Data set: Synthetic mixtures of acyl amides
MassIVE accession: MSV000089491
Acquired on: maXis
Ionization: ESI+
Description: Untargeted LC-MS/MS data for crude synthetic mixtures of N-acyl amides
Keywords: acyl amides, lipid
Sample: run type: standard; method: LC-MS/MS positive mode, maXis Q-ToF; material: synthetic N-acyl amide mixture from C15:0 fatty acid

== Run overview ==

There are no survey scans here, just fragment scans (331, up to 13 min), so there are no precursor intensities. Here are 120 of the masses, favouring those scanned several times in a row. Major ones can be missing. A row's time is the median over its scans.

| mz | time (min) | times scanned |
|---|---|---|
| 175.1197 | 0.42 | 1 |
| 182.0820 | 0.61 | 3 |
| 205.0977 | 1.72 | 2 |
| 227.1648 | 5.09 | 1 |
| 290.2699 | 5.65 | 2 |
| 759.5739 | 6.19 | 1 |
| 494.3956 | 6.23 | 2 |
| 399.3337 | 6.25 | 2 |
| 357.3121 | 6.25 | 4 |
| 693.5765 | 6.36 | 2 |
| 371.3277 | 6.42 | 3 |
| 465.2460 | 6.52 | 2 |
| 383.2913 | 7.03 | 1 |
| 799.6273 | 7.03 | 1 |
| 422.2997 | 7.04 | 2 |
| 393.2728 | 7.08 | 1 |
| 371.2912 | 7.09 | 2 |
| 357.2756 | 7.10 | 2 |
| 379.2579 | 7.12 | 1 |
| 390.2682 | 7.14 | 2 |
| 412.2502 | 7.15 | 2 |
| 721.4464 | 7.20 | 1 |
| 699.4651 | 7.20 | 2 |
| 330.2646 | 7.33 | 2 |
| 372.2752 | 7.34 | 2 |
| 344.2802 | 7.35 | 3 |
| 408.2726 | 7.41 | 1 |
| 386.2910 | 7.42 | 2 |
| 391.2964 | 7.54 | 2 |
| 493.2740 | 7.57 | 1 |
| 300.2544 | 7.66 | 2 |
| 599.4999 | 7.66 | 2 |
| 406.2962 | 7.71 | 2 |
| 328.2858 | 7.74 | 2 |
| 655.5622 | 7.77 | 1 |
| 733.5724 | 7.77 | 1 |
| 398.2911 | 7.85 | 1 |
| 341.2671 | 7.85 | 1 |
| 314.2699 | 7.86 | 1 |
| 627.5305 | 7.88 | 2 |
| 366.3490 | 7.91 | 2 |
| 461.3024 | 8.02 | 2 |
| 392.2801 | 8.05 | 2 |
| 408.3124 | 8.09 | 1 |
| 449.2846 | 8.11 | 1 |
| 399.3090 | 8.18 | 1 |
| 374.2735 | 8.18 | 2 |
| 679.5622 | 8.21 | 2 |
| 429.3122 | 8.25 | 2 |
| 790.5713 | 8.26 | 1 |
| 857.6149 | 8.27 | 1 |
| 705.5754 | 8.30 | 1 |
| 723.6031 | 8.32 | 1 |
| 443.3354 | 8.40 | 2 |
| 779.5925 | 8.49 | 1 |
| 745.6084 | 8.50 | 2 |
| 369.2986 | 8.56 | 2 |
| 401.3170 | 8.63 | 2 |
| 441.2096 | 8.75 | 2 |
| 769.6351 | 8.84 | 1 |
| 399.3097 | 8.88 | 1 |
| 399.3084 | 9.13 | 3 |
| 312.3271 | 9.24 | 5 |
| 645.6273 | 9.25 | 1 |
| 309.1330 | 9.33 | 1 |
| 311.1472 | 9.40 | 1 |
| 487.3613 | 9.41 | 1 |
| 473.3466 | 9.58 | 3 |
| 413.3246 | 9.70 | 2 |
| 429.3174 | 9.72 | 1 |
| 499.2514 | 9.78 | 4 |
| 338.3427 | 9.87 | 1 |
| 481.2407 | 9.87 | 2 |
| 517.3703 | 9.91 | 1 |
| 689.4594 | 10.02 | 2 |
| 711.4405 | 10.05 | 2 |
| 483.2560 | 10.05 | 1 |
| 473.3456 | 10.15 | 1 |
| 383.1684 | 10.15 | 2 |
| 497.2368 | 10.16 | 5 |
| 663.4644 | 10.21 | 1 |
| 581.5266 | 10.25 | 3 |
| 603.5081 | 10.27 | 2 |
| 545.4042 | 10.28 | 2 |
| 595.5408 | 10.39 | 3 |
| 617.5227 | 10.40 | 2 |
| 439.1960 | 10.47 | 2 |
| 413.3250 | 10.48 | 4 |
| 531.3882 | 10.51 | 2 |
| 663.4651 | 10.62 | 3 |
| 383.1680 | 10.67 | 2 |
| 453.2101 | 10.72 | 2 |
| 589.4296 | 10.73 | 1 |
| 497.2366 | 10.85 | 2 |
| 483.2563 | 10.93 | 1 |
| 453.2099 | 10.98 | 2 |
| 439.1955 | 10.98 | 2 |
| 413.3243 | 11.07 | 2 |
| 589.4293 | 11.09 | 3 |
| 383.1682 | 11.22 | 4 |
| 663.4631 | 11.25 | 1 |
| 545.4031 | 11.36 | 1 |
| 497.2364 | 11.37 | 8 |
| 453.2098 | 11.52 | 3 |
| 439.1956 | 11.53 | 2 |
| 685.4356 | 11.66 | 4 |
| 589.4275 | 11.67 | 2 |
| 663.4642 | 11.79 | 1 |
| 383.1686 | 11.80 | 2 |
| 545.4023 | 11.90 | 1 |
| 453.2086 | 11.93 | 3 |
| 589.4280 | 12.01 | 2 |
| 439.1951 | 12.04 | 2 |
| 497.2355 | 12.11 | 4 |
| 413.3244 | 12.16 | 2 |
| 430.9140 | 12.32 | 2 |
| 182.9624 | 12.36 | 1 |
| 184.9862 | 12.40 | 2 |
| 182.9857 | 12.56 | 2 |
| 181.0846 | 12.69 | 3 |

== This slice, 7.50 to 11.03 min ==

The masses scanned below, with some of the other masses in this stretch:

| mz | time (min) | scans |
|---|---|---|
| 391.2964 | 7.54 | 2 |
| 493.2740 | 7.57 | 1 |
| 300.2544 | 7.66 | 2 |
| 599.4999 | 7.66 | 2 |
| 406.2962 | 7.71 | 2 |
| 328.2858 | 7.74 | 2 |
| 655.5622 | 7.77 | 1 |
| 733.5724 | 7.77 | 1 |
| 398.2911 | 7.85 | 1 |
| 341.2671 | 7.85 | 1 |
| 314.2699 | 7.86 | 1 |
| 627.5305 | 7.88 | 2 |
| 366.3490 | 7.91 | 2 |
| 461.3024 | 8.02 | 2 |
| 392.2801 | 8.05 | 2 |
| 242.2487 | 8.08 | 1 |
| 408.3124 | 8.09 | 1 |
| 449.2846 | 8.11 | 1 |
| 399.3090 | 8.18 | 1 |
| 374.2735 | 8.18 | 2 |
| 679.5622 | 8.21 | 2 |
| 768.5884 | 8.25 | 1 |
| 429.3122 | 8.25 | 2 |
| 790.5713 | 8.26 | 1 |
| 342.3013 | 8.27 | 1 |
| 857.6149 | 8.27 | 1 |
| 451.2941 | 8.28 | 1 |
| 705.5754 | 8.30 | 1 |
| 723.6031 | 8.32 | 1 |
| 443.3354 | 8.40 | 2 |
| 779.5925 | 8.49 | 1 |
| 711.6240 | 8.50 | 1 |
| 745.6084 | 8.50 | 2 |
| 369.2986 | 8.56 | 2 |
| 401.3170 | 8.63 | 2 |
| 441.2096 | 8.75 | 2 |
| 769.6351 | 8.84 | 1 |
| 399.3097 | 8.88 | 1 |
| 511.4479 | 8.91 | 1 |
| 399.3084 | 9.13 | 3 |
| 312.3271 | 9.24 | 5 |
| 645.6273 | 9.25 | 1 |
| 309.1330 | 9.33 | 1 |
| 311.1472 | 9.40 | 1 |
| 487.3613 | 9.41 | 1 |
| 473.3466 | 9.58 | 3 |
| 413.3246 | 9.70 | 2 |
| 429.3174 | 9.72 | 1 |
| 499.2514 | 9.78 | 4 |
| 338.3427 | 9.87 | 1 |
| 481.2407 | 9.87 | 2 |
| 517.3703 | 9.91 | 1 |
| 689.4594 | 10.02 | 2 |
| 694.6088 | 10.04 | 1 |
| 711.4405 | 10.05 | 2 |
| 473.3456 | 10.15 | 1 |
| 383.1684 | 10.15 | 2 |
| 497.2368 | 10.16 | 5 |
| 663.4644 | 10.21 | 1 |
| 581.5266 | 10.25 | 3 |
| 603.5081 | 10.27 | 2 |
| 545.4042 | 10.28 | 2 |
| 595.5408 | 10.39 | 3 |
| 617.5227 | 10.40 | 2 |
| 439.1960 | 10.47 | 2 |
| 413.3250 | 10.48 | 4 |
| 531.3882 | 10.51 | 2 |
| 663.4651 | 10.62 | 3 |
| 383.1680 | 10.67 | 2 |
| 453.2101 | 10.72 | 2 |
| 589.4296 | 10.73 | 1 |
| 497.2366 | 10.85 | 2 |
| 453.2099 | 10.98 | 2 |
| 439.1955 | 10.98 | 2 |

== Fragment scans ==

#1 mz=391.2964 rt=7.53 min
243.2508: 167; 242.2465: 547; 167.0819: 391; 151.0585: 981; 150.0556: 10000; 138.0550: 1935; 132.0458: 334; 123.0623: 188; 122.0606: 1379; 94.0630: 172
Level 4: C23H38N2O3 | [M+H]+.
Peaks: 122.0606 = C7H8NO+; 138.0550 = C7H8NO2+; 150.0556 = C8H8NO2+

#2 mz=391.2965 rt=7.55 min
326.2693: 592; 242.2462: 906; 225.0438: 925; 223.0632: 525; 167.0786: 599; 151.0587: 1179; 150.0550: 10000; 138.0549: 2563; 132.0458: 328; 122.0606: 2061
Tentative composition C23H39N2O3+. This ion alone may not settle the call. Estimated probability 0.64.
Peaks: 122.0606 = C7H8NO+; 138.0549 = C7H8NO2+; 150.0550 = C8H8NO2+; 326.2693 = C19H36NO3+ (loss of C4H3N)

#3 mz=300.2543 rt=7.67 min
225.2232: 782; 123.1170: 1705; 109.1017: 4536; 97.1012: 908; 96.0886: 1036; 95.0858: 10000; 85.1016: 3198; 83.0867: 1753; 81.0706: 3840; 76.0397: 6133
Composition C17H34NO3+; not identified further. Estimated probability 1.00. Likely class: Carboxylic acids and derivatives.
Peaks: 76.0397 = C2H6NO2+; 81.0706 = C6H9+; 83.0867 = C6H11+; 85.1016 = C6H13+; 95.0858 = C7H11+; 97.1012 = C7H13+; 109.1017 = C8H13+ (loss of C9H21NO3); 123.1170 = C9H15+ (loss of C8H19NO3)

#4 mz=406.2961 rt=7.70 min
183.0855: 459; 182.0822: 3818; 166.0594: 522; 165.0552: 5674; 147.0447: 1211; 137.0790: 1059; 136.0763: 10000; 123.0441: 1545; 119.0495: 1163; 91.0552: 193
Neutral formula C24H39NO4 ([M+H]+); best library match Tyr-C15:0, SMILES CCCCCCCCCCCCCCC(=O)NC(Cc1ccc(O)cc1)C(=O)O. Branching and double-bond position are not determined by this spectrum. Compound class: Carboxylic acids and derivatives.
Peaks: 91.0552 = C7H7+; 119.0495 = C8H7O+; 136.0763 = C8H10NO+; 147.0447 = C9H7O2+; 165.0552 = C9H9O3+; 182.0822 = C9H12NO3+

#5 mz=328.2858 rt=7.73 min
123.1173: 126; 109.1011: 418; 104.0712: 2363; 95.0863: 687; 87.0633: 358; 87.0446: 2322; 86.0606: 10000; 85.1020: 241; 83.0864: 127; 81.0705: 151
Composition C19H38NO3+; not identified further. Estimated probability 1.00. Likely class: Fatty Acyls.
Peaks: 86.0606 = C4H8NO+; 87.0446 = C4H7O2+; 95.0863 = C7H11+; 104.0712 = C4H10NO2+; 109.1011 = C8H13+

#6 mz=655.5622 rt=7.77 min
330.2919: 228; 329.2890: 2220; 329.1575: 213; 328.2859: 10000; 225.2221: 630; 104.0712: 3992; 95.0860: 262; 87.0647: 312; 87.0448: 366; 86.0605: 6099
The ion at 328.2859 would be the monomer if this is a proton-bound dimer. Low-mass fragments fit 104.0712 C4H10NO2+, 86.0605 C4H8NO+. Candidate ion formulas, none certain: C38H75N2O6+, score 0.18. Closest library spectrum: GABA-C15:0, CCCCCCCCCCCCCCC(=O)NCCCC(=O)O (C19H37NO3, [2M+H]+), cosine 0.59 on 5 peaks; too weak to name it.

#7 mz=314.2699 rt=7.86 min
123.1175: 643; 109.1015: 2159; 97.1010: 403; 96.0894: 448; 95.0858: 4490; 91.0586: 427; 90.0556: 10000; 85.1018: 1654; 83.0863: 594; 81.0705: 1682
C18H35NO3, [M+H]+, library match (level 2). SMILES CCCCCCCCCCCCCCC(=O)NC(C)C(=O)O The spectrum does not place double bonds or branches.
Peaks: 81.0705 = C6H9+; 83.0863 = C6H11+; 85.1018 = C6H13+; 90.0556 = C3H8NO2+; 95.0858 = C7H11+; 97.1010 = C7H13+; 109.1015 = C8H13+; 123.1175 = C9H15+ (loss of C9H21NO3)

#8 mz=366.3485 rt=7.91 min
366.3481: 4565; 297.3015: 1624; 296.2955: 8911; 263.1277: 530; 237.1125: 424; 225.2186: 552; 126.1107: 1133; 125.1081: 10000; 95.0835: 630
Candidate ion formulas, none certain: C22H44N3O+, score 0.68. Top candidate: [M+H]+ of C22H43N3O. Assuming C22H44N3O+: assigned product ions: 296.2955 C19H38NO+, 125.1081 C7H13N2+. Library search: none.

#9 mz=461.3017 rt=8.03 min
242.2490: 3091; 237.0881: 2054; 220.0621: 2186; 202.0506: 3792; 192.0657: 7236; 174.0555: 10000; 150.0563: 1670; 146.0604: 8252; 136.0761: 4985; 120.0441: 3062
Low-mass fragments fit 136.0761 C8H10NO+. Often a marker: 136.0761 (tyrosine immonium); isomers are possible. No formula scored well. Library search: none.

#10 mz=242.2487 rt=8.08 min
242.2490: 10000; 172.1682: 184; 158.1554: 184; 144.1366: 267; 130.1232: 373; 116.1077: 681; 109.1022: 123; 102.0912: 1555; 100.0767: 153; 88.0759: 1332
Ion C15H32NO+, likely [M+H]+ of C15H31NO; structure open. Estimated probability 0.98.
Peaks: 88.0759 = C4H10NO+ (loss of C11H22); 100.0767 = C5H10NO+ (loss of C10H22); 102.0912 = C5H12NO+ (loss of C10H20); 109.1022 = C8H13+; 116.1077 = C6H14NO+ (loss of C9H18); 130.1232 = C7H16NO+ (loss of C8H16); 158.1554 = C9H20NO+ (loss of C6H12); 242.2490 = C15H32NO+ precursor

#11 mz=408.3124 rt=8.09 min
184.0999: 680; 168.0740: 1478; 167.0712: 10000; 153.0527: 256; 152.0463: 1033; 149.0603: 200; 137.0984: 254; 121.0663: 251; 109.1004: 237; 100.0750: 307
Composition C24H42NO4+; not identified further. Estimated probability 0.93.
Peaks: 167.0712 = C9H11O3+

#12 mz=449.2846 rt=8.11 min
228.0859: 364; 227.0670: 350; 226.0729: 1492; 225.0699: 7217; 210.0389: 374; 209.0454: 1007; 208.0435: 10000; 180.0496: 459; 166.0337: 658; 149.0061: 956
Tentative composition C25H41N2O3S+. Estimated probability 0.56.
Peaks: 149.0061 = C8H5OS+; 208.0435 = C10H10NO2S+

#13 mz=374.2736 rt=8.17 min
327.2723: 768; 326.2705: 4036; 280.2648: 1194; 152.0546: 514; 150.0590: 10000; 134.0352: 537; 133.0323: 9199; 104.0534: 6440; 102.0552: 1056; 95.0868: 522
Ion C20H40NO3S+, likely [M+H]+ of C20H39NO3S; structure open. Estimated probability 1.00. Likely class: Carboxylic acids and derivatives.
Peaks: 95.0868 = C7H11+; 102.0552 = C4H8NO2+; 104.0534 = C4H10NS+; 133.0323 = C5H9O2S+; 150.0590 = C5H12NO2S+; 280.2648 = C18H34NO+ (loss of C2H6O2S); 326.2705 = C19H36NO3+ (loss of CH4S)

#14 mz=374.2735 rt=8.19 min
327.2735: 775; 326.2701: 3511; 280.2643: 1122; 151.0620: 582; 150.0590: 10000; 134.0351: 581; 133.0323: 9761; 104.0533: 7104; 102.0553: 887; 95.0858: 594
Ion C20H40NO3S+, likely [M+H]+ of C20H39NO3S; structure open. Estimated probability 1.00. Likely class: Carboxylic acids and derivatives.
Peaks: 95.0858 = C7H11+; 102.0553 = C4H8NO2+; 104.0533 = C4H10NS+; 133.0323 = C5H9O2S+; 150.0590 = C5H12NO2S+; 280.2643 = C18H34NO+ (loss of C2H6O2S); 326.2701 = C19H36NO3+ (loss of CH4S)

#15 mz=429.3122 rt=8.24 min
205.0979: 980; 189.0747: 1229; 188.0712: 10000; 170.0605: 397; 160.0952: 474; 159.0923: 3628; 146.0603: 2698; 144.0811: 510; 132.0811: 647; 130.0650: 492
Composition C26H41N2O3+; not identified further. Estimated probability 1.00. Likely class: Carboxylic acids and derivatives.
Peaks: 130.0650 = C9H8N+; 132.0811 = C9H10N+; 144.0811 = C10H10N+; 146.0603 = C9H8NO+; 159.0923 = C10H11N2+; 188.0712 = C11H10NO2+; 205.0979 = C11H13N2O2+

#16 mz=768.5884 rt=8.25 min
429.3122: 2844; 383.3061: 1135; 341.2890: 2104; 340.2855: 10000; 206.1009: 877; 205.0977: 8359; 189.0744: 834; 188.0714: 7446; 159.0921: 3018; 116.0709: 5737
Low-mass fragments fit 159.0921 C10H11N2+, 116.0709 C5H10NO2+. Often a marker: 159.0921 (tryptophan immonium); isomers are possible. No formula scored well. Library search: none.

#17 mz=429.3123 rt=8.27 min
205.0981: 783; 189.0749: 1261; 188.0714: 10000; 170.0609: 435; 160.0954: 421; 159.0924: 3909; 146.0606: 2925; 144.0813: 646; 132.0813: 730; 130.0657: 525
Composition C26H41N2O3+; not identified further. Estimated probability 1.00. Likely class: Carboxylic acids and derivatives.
Peaks: 130.0657 = C9H8N+; 132.0813 = C9H10N+; 144.0813 = C10H10N+; 146.0606 = C9H8NO+; 159.0924 = C10H11N2+; 170.0609 = C11H8NO+; 188.0714 = C11H10NO2+; 205.0981 = C11H13N2O2+

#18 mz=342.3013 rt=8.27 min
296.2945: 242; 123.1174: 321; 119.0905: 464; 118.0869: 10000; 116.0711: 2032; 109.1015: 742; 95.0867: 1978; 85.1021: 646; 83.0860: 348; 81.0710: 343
Ion C20H40NO3+, likely [M+H]+ of C20H39NO3; structure open. Estimated probability 0.94. Likely class: Carboxylic acids and derivatives.
Peaks: 85.1021 = C6H13+; 95.0867 = C7H11+; 109.1015 = C8H13+; 116.0711 = C5H10NO2+; 118.0869 = C5H12NO2+

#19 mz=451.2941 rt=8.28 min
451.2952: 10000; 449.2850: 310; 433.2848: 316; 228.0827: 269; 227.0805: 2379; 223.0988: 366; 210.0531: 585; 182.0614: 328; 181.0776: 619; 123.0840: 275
Ion C26H40N2NaO3+, likely [M+Na]+ of C26H40N2O3; structure open. Estimated probability 0.93. Likely class: Carboxylic acids and derivatives. This ion alone may not settle the call.
Peaks: 181.0776 = C12H9N2+; 182.0614 = C12H8NO+; 210.0531 = C11H9NNaO2+; 227.0805 = C11H12N2NaO2+; 433.2848 = C26H38N2NaO2+ (loss of H2O); 451.2952 = C26H40N2NaO3+ precursor

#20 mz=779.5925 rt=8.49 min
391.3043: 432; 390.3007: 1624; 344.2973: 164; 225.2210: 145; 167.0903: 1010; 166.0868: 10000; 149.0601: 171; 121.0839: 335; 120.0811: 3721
Low-mass fragments fit 166.0868 C9H12NO2+, 120.0811 C8H10N+. Often a marker: 120.0811 (phenylalanine immonium); isomers are possible. No formula scored well. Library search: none.

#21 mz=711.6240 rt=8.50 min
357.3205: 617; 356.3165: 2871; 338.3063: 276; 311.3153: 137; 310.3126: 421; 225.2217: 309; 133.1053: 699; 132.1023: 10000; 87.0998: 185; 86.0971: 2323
Composition C42H83N2O6+; not identified further. Estimated probability 0.99. Likely class: Carboxylic acids and derivatives.
Peaks: 86.0971 = C5H12N+; 132.1023 = C6H14NO2+; 356.3165 = C21H42NO3+
Possible structures for C21H41NO3 [2M+H]+ (probability): 0.15 4-methyl-2-(pentadecanoylamino)pentanoic acid, CCCCCCCCCCCCCCC(=O)NC(CC(C)C)C(=O)O (in silico); 0.03 3-methyl-2-(pentadecanoylamino)pentanoic acid, CCCCCCCCCCCCCCC(=O)NC(C(=O)O)C(C)CC; 0.82 not listed

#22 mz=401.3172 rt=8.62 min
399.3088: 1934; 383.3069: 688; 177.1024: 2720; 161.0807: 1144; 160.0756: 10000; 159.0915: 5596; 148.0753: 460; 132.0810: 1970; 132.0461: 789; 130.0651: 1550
Ion C25H41N2O2+, likely [M+H]+ of C25H40N2O2; structure open. Estimated probability 0.99. Likely class: Indoles and derivatives.
Peaks: 130.0651 = C9H8N+; 132.0810 = C9H10N+; 148.0753 = C9H10NO+; 159.0915 = C10H11N2+; 160.0756 = C10H10NO+; 177.1024 = C10H13N2O+; 383.3069 = C25H39N2O+ (loss of H2O)
Possible structures for C25H40N2O2 [M+H]+ (probability): 0.15 N-[2-(5-hydroxy-1H-indol-3-yl)ethyl]pentadecanamide, CCCCCCCCCCCCCCC(=O)NCCc1c[nH]c2ccc(O)cc12 (in silico); 0.85 not listed

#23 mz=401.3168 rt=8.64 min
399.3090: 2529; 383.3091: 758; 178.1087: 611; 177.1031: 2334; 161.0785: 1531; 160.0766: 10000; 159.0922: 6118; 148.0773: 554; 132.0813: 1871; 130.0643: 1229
Ion C25H41N2O2+, likely [M+H]+ of C25H40N2O2; structure open. Estimated probability 0.99. Likely class: Indoles and derivatives.
Peaks: 132.0813 = C9H10N+; 159.0922 = C10H11N2+; 160.0766 = C10H10NO+; 177.1031 = C10H13N2O+
Possible structures for C25H40N2O2 [M+H]+ (probability): 0.15 N-[2-(5-hydroxy-1H-indol-3-yl)ethyl]pentadecanamide, CCCCCCCCCCCCCCC(=O)NCCc1c[nH]c2ccc(O)cc12 (in silico); 0.85 not listed

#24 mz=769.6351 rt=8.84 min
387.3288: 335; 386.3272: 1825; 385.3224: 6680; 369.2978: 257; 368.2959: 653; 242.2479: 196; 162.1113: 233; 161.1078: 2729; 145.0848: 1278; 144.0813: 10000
The ion at 385.3224 would be the monomer if this is a proton-bound dimer. Low-mass fragments fit 161.1078 C10H13N2+, 144.0813 C10H10N+. No formula scored well. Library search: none.

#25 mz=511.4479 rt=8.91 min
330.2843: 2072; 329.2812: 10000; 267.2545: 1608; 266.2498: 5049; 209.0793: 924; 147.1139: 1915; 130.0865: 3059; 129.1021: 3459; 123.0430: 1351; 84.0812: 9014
Ion C30H59N2O4+, likely [M+H]+ of C30H58N2O4; structure open. Estimated probability 0.96.
Peaks: 84.0812 = C5H10N+; 129.1021 = C6H13N2O+; 130.0865 = C6H12NO2+; 147.1139 = C6H15N2O2+; 329.2812 = C18H37N2O3+ (loss of C12H22O)
Possible structures for C30H58N2O4 [M+H]+ (probability): 0.50 2,6-bis(dodecanoylamino)hexanoic acid, CCCCCCCCCCCC(=O)NCCCCC(NC(=O)CCCCCCCCCCC)C(=O)O; 0.50 not listed

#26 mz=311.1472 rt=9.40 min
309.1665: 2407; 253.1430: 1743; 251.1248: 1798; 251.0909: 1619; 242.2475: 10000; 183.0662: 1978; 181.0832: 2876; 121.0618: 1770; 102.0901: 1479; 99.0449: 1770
Tentative composition C14H24NaO6+. The call may need more than this one scan.

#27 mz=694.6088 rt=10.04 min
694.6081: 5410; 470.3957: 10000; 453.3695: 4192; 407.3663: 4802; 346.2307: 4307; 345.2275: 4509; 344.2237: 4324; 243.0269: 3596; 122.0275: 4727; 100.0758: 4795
Low-mass fragments fit 100.0758 C5H10NO+. No formula scored well. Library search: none.

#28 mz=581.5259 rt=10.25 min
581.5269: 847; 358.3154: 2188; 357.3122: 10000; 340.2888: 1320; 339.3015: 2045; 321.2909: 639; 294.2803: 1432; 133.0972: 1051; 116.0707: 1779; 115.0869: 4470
Ion C35H69N2O4+, likely [M+H]+ of C35H68N2O4; structure open. Estimated probability 0.83. Likely class: Carboxylic acids and derivatives.
Peaks: 115.0869 = C5H11N2O+; 116.0707 = C5H10NO2+; 133.0972 = C5H13N2O2+; 294.2803 = C19H36NO+; 321.2909 = C20H37N2O+; 339.3015 = C20H39N2O2+; 357.3122 = C20H41N2O3+; 581.5269 = C35H69N2O4+ precursor
Possible structures for C35H68N2O4 [M+H]+ (probability): 0.17 CCCCCCCCCCCCCCC(=O)NCCCC(NC(=O)CCCCCCCCCCCCCC)C(=O)O (in silico); 0.83 not listed

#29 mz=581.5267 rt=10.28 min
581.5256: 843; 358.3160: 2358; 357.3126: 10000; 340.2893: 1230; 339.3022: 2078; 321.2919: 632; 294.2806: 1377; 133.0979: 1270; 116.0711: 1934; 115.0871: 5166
Ion C35H69N2O4+, likely [M+H]+ of C35H68N2O4; structure open. Estimated probability 0.83. Likely class: Carboxylic acids and derivatives.
Peaks: 115.0871 = C5H11N2O+; 116.0711 = C5H10NO2+; 133.0979 = C5H13N2O2+; 294.2806 = C19H36NO+; 321.2919 = C20H37N2O+; 339.3022 = C20H39N2O2+; 357.3126 = C20H41N2O3+; 581.5256 = C35H69N2O4+ precursor
Possible structures for C35H68N2O4 [M+H]+ (probability): 0.17 CCCCCCCCCCCCCCC(=O)NCCCC(NC(=O)CCCCCCCCCCCCCC)C(=O)O (in silico); 0.83 not listed

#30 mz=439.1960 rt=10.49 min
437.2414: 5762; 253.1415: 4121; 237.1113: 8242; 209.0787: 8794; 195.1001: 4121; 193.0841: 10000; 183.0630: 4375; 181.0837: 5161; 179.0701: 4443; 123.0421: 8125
No formula scored well. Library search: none.

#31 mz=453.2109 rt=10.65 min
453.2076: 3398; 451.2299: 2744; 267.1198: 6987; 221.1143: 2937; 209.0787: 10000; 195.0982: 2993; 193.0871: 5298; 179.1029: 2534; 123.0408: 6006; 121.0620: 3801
Tentative composition C21H34NaO9+.

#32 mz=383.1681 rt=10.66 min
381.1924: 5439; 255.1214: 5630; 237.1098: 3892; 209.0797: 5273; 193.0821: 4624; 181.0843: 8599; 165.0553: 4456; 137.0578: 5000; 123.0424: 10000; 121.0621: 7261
Tentative composition C17H28NaO8+. Estimated probability 0.65.
Peaks: 121.0621 = C6H10NaO+; 137.0578 = C6H10NaO2+; 165.0553 = C9H9O3+; 181.0843 = C8H14NaO3+; 209.0797 = C9H14NaO4+ (loss of C8H14O4); 237.1098 = C11H18NaO4+ (loss of C6H10O4); 255.1214 = C11H20NaO5+ (loss of C6H8O3)

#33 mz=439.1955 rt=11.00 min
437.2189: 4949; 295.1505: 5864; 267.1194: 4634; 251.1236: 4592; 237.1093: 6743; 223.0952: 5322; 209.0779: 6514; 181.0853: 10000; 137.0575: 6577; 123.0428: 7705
No formula scored well. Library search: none.

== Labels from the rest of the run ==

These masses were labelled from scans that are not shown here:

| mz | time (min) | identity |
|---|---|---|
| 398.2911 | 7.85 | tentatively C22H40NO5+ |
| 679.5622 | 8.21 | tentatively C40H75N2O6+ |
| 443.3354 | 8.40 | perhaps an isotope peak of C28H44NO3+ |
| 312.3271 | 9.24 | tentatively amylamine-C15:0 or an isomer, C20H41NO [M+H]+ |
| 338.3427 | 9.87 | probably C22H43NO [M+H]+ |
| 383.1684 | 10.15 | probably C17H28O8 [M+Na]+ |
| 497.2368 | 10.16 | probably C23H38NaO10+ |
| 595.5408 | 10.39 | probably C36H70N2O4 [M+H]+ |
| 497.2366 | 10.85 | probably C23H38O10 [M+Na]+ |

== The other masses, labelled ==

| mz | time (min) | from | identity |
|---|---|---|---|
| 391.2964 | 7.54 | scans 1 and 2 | probably C23H38N2O3 [M+H]+ |
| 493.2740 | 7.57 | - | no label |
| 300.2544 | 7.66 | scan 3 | C17H34NO3+ |
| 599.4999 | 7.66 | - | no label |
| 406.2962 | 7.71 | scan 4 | putatively Tyr-C15:0 or an isomer, C24H39NO4 [M+H]+ |
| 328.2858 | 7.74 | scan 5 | C19H38NO3+ |
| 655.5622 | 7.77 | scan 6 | no label |
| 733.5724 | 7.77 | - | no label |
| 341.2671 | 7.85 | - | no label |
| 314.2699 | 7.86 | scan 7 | putatively CCCCCCCCCCCCCCC(=O)NC(C)C(=O)O or an isomer, C18H35NO3 [M+H]+ |
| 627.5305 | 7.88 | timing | probably [2M+H]+ of the molecule that gives 314.2699 (putatively CCCCCCCCCCCCCCC(=O)NC(C)C(=O)O or an isomer) |
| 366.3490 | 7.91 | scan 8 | no label |
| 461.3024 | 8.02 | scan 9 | no label |
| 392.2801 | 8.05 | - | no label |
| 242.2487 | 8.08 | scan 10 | probably C15H31NO [M+H]+ |
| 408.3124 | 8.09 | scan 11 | C24H42NO4+ |
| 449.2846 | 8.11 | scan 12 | tentatively C25H41N2O3S+ |
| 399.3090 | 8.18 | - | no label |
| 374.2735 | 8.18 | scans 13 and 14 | probably C20H39NO3S [M+H]+ |
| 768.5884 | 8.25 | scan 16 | no label |
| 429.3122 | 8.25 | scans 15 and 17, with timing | probably [M+H]+ of the molecule that gives 451.2941 (C26H40N2O3) |
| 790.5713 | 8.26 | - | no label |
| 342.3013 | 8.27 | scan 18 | probably C20H39NO3 [M+H]+ |
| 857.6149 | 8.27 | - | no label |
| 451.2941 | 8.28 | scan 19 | probably C26H40N2O3 [M+Na]+ |
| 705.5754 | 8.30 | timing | probably [2M+Na]+ of the molecule that gives 342.3013 (C20H39NO3) |
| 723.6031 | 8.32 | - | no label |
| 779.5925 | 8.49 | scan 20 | no label |
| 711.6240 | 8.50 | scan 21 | C42H83N2O6+ |
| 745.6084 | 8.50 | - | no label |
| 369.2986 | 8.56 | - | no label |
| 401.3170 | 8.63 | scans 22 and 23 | probably C25H40N2O2 [M+H]+ |
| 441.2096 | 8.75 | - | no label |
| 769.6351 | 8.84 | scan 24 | no label |
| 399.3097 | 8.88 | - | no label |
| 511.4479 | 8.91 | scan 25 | probably C30H58N2O4 [M+H]+ |
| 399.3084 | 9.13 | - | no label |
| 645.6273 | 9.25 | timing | probably [2M+Na]+ of the molecule that gives 312.3271 (tentatively amylamine-C15:0 or an isomer) |
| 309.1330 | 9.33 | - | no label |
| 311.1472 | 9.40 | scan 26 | tentatively C14H24NaO6+ |
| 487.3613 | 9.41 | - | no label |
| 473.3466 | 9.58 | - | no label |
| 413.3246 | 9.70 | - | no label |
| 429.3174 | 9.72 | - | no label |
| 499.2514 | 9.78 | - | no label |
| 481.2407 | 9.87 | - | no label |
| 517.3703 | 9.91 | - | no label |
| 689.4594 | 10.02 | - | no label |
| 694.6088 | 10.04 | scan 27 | no label |
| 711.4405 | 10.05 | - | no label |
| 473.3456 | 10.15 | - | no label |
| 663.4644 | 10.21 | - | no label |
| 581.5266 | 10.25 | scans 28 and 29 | probably C35H68N2O4 [M+H]+ |
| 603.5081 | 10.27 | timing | probably [M+Na]+ of the molecule that gives 581.5266 (C35H68N2O4) |
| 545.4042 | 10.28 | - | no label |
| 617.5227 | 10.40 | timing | probably [M+Na]+ of the molecule that gives 595.5408 (C36H70N2O4) |
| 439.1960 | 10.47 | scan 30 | no label |
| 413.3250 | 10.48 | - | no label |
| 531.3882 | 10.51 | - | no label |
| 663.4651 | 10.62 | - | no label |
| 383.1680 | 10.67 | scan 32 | tentatively C17H28NaO8+ |
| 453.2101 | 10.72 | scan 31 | tentatively C21H34NaO9+ |
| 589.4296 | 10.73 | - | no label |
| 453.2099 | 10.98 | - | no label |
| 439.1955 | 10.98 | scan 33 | no label |

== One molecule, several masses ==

- At 7.86 min, 2 masses probably come from one molecule, putatively CCCCCCCCCCCCCCC(=O)NC(C)C(=O)O or an isomer (C18H35NO3): 314.2699 [M+H]+ and 627.5305 [2M+H]+.
- At 8.27 min, 2 masses probably come from one molecule, C20H39NO3: 342.3013 [M+H]+ and 705.5754 [2M+Na]+.
- At 8.28 min, 2 masses probably come from one molecule, C26H40N2O3: 451.2941 [M+Na]+ and 429.3122 [M+H]+.
- At 9.24 min, 2 masses probably come from one molecule, tentatively amylamine-C15:0 or an isomer (C20H41NO): 312.3271 [M+H]+ and 645.6273 [2M+Na]+.
- At 10.25 min, 2 masses probably come from one molecule, C35H68N2O4: 581.5266 [M+H]+ and 603.5081 [M+Na]+.
- At 10.39 min, 2 masses probably come from one molecule, C36H70N2O4: 595.5408 [M+H]+ and 617.5227 [M+Na]+.